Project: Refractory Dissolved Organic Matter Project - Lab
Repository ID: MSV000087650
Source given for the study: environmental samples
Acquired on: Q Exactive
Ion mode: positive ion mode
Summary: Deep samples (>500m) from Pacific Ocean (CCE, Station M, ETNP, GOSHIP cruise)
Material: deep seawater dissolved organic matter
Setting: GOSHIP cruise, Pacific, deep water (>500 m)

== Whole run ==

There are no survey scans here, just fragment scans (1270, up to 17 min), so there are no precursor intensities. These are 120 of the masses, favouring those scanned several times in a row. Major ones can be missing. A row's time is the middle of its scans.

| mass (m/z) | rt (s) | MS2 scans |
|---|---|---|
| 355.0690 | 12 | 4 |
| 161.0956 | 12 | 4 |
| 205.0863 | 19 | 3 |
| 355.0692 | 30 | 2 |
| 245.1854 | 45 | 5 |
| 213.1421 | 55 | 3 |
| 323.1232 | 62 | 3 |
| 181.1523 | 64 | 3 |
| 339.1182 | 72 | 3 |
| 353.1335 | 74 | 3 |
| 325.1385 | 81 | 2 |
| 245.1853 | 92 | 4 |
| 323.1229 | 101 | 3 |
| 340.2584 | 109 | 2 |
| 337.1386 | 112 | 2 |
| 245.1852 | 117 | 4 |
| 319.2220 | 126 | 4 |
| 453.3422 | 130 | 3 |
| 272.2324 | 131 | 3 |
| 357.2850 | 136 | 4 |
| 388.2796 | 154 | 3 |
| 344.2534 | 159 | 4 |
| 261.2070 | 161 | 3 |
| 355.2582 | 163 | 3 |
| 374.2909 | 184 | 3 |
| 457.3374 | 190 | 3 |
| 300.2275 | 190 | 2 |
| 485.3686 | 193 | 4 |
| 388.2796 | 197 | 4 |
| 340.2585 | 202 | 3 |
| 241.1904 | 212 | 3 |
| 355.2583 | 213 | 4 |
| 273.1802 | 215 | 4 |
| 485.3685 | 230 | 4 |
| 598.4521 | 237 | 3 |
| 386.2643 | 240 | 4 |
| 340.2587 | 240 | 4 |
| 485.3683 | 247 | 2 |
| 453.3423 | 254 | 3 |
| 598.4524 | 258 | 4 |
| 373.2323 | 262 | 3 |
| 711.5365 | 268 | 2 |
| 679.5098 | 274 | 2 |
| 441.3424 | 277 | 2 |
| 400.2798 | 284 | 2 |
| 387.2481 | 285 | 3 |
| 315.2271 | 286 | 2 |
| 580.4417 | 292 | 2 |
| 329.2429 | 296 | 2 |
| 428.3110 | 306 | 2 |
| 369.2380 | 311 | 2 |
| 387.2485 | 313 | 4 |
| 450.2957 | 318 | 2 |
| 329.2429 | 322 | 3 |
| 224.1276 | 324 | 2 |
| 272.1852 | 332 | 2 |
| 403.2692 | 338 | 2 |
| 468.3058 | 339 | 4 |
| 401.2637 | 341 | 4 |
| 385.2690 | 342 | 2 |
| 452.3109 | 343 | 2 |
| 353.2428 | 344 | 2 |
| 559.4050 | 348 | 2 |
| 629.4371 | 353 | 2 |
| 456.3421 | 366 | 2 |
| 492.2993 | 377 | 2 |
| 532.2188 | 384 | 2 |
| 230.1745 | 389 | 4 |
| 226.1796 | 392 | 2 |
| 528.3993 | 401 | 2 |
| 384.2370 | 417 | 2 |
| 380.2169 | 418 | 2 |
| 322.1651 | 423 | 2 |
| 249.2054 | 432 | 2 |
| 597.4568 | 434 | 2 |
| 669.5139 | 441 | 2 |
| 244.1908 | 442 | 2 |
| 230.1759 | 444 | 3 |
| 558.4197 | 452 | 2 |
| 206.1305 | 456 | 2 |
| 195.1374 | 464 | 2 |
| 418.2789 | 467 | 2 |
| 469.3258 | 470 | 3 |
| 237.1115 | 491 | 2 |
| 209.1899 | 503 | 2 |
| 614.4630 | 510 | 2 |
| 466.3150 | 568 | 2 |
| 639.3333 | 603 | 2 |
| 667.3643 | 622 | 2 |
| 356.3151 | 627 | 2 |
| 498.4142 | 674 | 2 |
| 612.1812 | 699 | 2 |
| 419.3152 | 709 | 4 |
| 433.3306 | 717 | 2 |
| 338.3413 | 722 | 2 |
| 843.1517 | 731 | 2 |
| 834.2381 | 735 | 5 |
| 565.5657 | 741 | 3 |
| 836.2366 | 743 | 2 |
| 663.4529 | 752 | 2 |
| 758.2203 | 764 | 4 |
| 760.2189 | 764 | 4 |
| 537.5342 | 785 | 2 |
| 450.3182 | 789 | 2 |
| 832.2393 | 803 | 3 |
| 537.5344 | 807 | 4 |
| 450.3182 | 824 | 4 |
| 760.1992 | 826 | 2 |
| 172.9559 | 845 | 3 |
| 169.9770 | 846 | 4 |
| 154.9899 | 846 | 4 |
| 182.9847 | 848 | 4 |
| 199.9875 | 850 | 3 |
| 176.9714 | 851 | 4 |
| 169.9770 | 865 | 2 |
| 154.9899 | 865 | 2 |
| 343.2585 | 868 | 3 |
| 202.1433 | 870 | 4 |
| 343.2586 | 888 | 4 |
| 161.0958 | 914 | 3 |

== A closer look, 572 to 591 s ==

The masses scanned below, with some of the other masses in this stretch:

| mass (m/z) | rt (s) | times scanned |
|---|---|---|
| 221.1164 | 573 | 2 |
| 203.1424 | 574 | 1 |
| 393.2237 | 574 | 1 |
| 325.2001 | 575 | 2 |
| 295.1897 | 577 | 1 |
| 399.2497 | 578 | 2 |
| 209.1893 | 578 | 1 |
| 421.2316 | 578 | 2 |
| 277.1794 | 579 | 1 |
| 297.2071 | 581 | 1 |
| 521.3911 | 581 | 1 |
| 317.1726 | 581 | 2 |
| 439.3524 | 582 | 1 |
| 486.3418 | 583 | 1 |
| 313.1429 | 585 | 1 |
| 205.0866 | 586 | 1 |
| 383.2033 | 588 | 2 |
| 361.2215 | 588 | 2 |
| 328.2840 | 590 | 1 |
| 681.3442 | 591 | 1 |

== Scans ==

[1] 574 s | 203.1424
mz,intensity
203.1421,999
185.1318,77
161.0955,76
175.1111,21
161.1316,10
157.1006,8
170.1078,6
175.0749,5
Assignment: The ion is C14H19O+.
Peak formulas, by exact mass:
  157.1006 C12H13+ loss of C2H6O
  161.0955 C11H13O+ loss of C3H6
  161.1316 C12H17+ loss of C2H2O
  175.1111 C12H15O+ loss of C2H4
  185.1318 C14H17+ loss of H2O
  203.1421 C14H19O+ (precursor)

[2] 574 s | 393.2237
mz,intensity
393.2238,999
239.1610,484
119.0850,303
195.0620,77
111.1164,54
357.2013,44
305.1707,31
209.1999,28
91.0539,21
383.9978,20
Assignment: Best ion formula, uncertain: C20H34NaO6+.
Peak formulas, by exact mass:
  91.0539 C7H7+
  111.1164 C8H15+
  119.0850 C9H11+
  195.0620 C8H12NaO4+
  239.1610 C12H24NaO3+
  305.1707 C16H26NaO4+ loss of C4H8O2
  393.2238 C20H34NaO6+ (precursor)

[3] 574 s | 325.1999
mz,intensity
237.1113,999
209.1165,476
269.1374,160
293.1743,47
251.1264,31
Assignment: Likely formula C18H28O5 ([M+H]+, ion C18H29O5+).
Peak formulas, by exact mass:
  209.1165 C12H17O3+
  237.1113 C13H17O4+ loss of C5H12O
  269.1374 C14H21O5+ loss of C4H8
  293.1743 C17H25O4+ loss of CH4O

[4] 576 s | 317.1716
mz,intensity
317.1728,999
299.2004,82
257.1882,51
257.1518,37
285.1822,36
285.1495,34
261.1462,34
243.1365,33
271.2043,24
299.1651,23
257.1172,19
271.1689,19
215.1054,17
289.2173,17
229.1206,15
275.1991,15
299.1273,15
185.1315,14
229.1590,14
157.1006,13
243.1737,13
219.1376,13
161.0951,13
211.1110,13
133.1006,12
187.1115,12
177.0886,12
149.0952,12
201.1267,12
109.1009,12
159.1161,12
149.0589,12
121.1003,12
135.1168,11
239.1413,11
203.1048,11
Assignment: Best ion formula, uncertain: C17H26NaO4+.

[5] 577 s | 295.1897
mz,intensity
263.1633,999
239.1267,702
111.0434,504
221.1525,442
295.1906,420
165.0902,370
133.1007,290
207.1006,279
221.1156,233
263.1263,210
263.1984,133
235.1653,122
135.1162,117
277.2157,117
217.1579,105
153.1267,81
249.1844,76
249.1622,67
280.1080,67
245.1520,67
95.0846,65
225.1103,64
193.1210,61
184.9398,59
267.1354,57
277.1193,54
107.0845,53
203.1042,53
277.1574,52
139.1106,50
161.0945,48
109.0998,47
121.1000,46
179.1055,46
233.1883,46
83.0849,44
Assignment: Likely formula C17H26O4 ([M+H]+, ion C17H27O4+).
Peak formulas, by exact mass:
  83.0849 C6H11+
  95.0846 C7H11+
  107.0845 C8H11+
  109.0998 C8H13+
  111.0434 C6H7O2+
  121.1000 C9H13+
  133.1007 C10H13+
  135.1162 C10H15+
  139.1106 C9H15O+
  153.1267 C10H17O+
  161.0945 C11H13O+
  165.0902 C10H13O2+
  179.1055 C11H15O2+
  193.1210 C12H17O2+
  207.1006 C12H15O3+ loss of C5H12O
  217.1579 C15H21O+ loss of C2H6O3
  221.1156 C13H17O3+ loss of C4H10O
  221.1525 C14H21O2+ loss of C3H6O2
  225.1103 C12H17O4+ loss of C5H10
  233.1883 C16H25O+ loss of CH2O3
  239.1267 C13H19O4+ loss of C4H8
  245.1520 C16H21O2+
  249.1844 C16H25O2+ loss of CH2O2
  263.1633 C16H23O3+ loss of CH4O
  295.1906 C17H27O4+ (precursor)

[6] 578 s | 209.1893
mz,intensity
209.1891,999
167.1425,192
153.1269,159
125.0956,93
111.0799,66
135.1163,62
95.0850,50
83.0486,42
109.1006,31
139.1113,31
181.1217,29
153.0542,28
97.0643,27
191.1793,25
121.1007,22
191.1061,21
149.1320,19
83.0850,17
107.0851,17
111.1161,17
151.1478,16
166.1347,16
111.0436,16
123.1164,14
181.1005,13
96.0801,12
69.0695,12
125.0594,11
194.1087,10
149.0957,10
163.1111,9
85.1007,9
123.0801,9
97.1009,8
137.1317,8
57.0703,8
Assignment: The ion is C14H25O+.
Peak formulas, by exact mass:
  69.0695 C5H9+
  83.0486 C5H7O+
  83.0850 C6H11+
  85.1007 C6H13+
  95.0850 C7H11+
  97.0643 C6H9O+
  97.1009 C7H13+
  107.0851 C8H11+
  109.1006 C8H13+
  111.0799 C7H11O+ loss of C7H14
  111.1161 C8H15+ loss of C6H10O
  121.1007 C9H13+ loss of C5H12O
  123.0801 C8H11O+ loss of C6H14
  123.1164 C9H15+ loss of C5H10O
  125.0956 C8H13O+ loss of C6H12
  135.1163 C10H15+ loss of C4H10O
  137.1317 C10H17+ loss of C4H8O
  139.1113 C9H15O+ loss of C5H10
  149.1320 C11H17+ loss of C3H8O
  151.1478 C11H19+ loss of C3H6O
  153.1269 C10H17O+ loss of C4H8
  167.1425 C11H19O+ loss of C3H6
  191.1793 C14H23+ loss of H2O
  209.1891 C14H25O+ (precursor)

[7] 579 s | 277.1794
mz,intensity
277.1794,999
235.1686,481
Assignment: The ion is C17H25O3+.
Peak formulas, by exact mass:
  235.1686 C15H23O2+ loss of C2H2O
  277.1794 C17H25O3+ (precursor)

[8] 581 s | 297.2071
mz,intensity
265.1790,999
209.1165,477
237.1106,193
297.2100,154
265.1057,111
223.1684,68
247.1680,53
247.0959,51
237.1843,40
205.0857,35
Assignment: Best ion formula, uncertain: C17H29O4+.
Peak formulas, by exact mass:
  209.1165 C12H17O3+ loss of C5H12O
  223.1684 C14H23O2+ loss of C3H6O2
  247.1680 C16H23O2+
  265.1790 C16H25O3+ loss of CH4O

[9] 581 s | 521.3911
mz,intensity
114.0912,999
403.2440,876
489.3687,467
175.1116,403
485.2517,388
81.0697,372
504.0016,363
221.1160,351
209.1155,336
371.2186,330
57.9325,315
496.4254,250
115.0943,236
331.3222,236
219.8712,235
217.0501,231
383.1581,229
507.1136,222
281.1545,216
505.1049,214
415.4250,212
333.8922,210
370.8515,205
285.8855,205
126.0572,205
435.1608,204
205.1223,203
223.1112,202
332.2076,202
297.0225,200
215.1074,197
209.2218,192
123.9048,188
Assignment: By mass alone: 114.0912 C6H12NO+, 81.0697 C6H9+. No formula scored well. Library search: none.

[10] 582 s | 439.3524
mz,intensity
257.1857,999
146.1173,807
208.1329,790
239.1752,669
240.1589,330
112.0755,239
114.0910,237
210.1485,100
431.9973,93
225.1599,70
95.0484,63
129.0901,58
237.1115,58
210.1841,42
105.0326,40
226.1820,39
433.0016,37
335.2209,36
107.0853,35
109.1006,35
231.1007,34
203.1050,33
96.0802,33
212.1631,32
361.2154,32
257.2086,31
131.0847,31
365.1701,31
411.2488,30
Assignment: Likely formula C25H46N2O4 ([M+H]+, ion C25H47N2O4+).
Peak formulas, by exact mass:
  95.0484 C6H7O+
  105.0326 C7H5O+
  112.0755 C6H10NO+
  114.0910 C6H12NO+
  129.0901 C7H13O2+
  146.1173 C7H16NO2+
  208.1329 C12H18NO2+
  210.1485 C12H20NO2+
  210.1841 C13H24NO+
  237.1115 C13H17O4+
  239.1752 C13H23N2O2+
  240.1589 C13H22NO3+
  257.1857 C13H25N2O3+

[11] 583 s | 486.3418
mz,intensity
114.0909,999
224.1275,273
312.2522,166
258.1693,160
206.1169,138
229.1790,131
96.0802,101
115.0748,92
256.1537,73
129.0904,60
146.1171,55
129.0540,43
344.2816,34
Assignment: Formula candidates: C26H48NO7+ 0.82. Under C26H48NO7+: assigned product ions: 312.2522 C18H34NO3+, 258.1693 C13H24NO4+, 256.1537 C13H22NO4+, 229.1790 C13H25O3+, 224.1275 C12H18NO3+, 206.1169 C12H16NO2+, 129.0904 C7H13O2+, 129.0540 C6H9O3+, 115.0748 C6H11O2+. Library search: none.

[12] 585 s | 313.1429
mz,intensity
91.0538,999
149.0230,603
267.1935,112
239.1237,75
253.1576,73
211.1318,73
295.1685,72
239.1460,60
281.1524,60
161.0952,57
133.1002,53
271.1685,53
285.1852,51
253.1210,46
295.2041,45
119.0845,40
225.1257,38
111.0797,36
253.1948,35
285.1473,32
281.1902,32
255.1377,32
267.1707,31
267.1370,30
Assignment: [M+H]+ of C19H20O4; a weak lead is Benzyl butyl phthalate, CCCCOC(=O)c1ccccc1C(=O)OCc1ccccc1 or something close to it. Likely class: Benzene and substituted derivatives.
Peak formulas, by exact mass:
  91.0538 C7H7+
  133.1002 C10H13+
  149.0230 C8H5O3+
  161.0952 C11H13O+
  253.1210 C17H17O2+ loss of C2H4O2

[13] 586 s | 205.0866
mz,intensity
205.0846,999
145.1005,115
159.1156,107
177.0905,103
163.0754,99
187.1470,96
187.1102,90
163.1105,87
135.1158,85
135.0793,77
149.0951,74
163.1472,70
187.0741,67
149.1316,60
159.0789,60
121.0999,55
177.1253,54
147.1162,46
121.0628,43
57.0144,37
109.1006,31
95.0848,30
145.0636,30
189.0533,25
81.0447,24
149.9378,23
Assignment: The ion is C12H13O3+.

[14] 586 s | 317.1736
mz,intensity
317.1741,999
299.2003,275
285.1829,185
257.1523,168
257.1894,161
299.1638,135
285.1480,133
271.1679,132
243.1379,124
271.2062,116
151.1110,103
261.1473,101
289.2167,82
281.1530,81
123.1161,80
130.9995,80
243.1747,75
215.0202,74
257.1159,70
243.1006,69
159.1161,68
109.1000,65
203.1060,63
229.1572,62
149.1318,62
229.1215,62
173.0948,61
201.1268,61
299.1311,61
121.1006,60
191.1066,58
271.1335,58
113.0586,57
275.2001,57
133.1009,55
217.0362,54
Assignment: Elutes with scan 5, and the two masses fit one molecule, C17H26O4, as [M+H]+ there and [M+Na]+ here. Going by this scan only: The ion is C19H25O4+. A better scan would help confirm this.
Peak formulas, by exact mass:
  109.1000 C8H13+
  113.0586 C6H9O2+
  121.1006 C9H13+
  123.1161 C9H15+
  133.1009 C10H13+
  149.1318 C11H17+
  151.1110 C10H15O+
  159.1161 C12H15+
  173.0948 C12H13O+
  191.1066 C12H15O2+
  201.1268 C14H17O+
  203.1060 C13H15O2+
  229.1215 C15H17O2+ loss of C4H8O2
  229.1572 C16H21O+ loss of C3H4O3
  243.1006 C15H15O3+ loss of C4H10O
  243.1379 C16H19O2+ loss of C3H6O2
  257.1159 C16H17O3+ loss of C3H8O
  257.1523 C17H21O2+ loss of C2H4O2
  261.1473 C16H21O3+ loss of C3H4O
  271.1679 C18H23O2+ loss of CH2O2
  281.1530 C19H21O2+ loss of 2 H2O
  285.1480 C18H21O3+ loss of CH4O
  299.1638 C19H23O3+ loss of H2O
  317.1741 C19H25O4+ (precursor)

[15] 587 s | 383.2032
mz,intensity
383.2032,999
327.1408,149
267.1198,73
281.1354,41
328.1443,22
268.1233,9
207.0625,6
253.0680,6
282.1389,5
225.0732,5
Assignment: Likely Tributyl citrate, CCCCOC(=O)CC(O)(CC(=O)OCCCC)C(=O)OCCCC (C18H32O7, [M+Na]+).
Ranked candidates for C18H32O7 [M+Na]+:
  Tributyl citrate, CCCCOC(=O)CC(O)(CC(=O)OCCCC)C(=O)OCCCC (0.86)
  tris(2-methylpropyl) 2-hydroxypropane-1,2,3-tricarboxylate, CC(C)COC(=O)CC(O)(CC(=O)OCC(C)C)C(=O)OCC(C)C (0.06)
  not listed (0.08)
Peak formulas, by exact mass:
  207.0625 C9H12NaO4+
  267.1198 C12H20NaO5+
  281.1354 C13H22NaO5+
  327.1408 C14H24NaO7+ loss of C4H8
  383.2032 C18H32NaO7+ (precursor)

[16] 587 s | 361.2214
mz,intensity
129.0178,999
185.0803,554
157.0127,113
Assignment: Appears at about the same time as scan 15, and the two masses fit one molecule, C18H32O7, as [M+Na]+ there and [M+H]+ here. Tributyl citrate, C18H32O7, [M+H]+, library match (level 2). SMILES CCCCOC(=O)CC(O)(CC(=O)OCCCC)C(=O)OCCCC.
Peak formulas, by exact mass:
  129.0178 C5H5O4+
  157.0127 C6H5O5+
  185.0803 C9H13O4+

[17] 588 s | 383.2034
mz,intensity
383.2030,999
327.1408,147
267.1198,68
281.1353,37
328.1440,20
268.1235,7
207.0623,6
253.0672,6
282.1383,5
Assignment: Likely Tributyl citrate, CCCCOC(=O)CC(O)(CC(=O)OCCCC)C(=O)OCCCC (C18H32O7, [M+Na]+).
Ranked candidates for C18H32O7 [M+Na]+:
  Tributyl citrate, CCCCOC(=O)CC(O)(CC(=O)OCCCC)C(=O)OCCCC (0.86)
  tris(2-methylpropyl) 2-hydroxypropane-1,2,3-tricarboxylate, CC(C)COC(=O)CC(O)(CC(=O)OCC(C)C)C(=O)OCC(C)C (0.06)
  not listed (0.08)
Peak formulas, by exact mass:
  207.0623 C9H12NaO4+
  267.1198 C12H20NaO5+
  281.1353 C13H22NaO5+
  327.1408 C14H24NaO7+ loss of C4H8
  383.2030 C18H32NaO7+ (precursor)

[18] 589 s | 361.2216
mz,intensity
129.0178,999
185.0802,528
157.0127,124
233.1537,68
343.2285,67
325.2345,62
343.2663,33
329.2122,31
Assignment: Appears at about the same time as scan 15, and together they fit one molecule, C18H32O7, as [M+Na]+ there and [M+H]+ here. Likely Tributyl citrate, CCCCOC(=O)CC(O)(CC(=O)OCCCC)C(=O)OCCCC (C18H32O7, [M+H]+).
Ranked candidates for C18H32O7 [M+H]+:
  Tributyl citrate, CCCCOC(=O)CC(O)(CC(=O)OCCCC)C(=O)OCCCC (0.79)
  tris(2-methylpropyl) 2-hydroxypropane-1,2,3-tricarboxylate, CC(C)COC(=O)CC(O)(CC(=O)OCC(C)C)C(=O)OCC(C)C (0.05)
  not listed (0.16)
Peak formulas, by exact mass:
  129.0178 C5H5O4+
  157.0127 C6H5O5+
  185.0802 C9H13O4+

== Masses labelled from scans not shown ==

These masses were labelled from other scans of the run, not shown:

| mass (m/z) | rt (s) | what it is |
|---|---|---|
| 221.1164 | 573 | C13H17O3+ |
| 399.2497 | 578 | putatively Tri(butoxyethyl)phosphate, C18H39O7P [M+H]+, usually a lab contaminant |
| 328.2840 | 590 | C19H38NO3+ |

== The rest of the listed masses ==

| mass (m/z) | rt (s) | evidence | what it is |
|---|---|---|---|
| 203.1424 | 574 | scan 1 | C14H19O+ |
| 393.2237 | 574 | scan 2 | tentatively C20H34NaO6+ |
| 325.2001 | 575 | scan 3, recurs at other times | probably C18H28O5 [M+H]+ (perhaps background, or a peak's tail) |
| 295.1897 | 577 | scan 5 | probably C17H26O4 [M+H]+ |
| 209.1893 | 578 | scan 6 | C14H25O+ |
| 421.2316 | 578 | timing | probably [M+Na]+ of the molecule that gives 399.2497 (putatively Tri(butoxyethyl)phosphate), usually a lab contaminant |
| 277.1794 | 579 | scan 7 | C17H25O3+ |
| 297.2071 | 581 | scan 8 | tentatively C17H29O4+ |
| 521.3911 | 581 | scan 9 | unknown |
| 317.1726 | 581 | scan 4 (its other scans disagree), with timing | probably [M+Na]+ of the molecule that gives 295.1897 (C17H26O4) |
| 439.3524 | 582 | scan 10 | probably C25H46N2O4 [M+H]+ |
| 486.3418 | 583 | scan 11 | unknown |
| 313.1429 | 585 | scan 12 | tentatively Benzyl butyl phthalate or an isomer, C19H20O4 [M+H]+, usually a lab contaminant |
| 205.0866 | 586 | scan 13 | probably C12H13O3+ |
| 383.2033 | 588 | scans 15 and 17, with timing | probably [M+Na]+ of the molecule that gives 361.2215 (putatively Tributyl citrate), usually a lab contaminant |
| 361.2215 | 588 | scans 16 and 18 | putatively Tributyl citrate, C18H32O7 [M+H]+, usually a lab contaminant |
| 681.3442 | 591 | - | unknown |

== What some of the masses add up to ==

- At 577 s, 2 masses probably come from one molecule, C17H26O4: 295.1897 [M+H]+ and 317.1726 [M+Na]+.
- At 578 s, 2 masses probably come from one molecule, putatively Tri(butoxyethyl)phosphate (C18H39O7P), usually a lab contaminant: 399.2497 [M+H]+ and 421.2316 [M+Na]+.
- At 588 s, 2 masses probably come from one molecule, putatively Tributyl citrate (C18H32O7), usually a lab contaminant: 361.2215 [M+H]+ and 383.2033 [M+Na]+.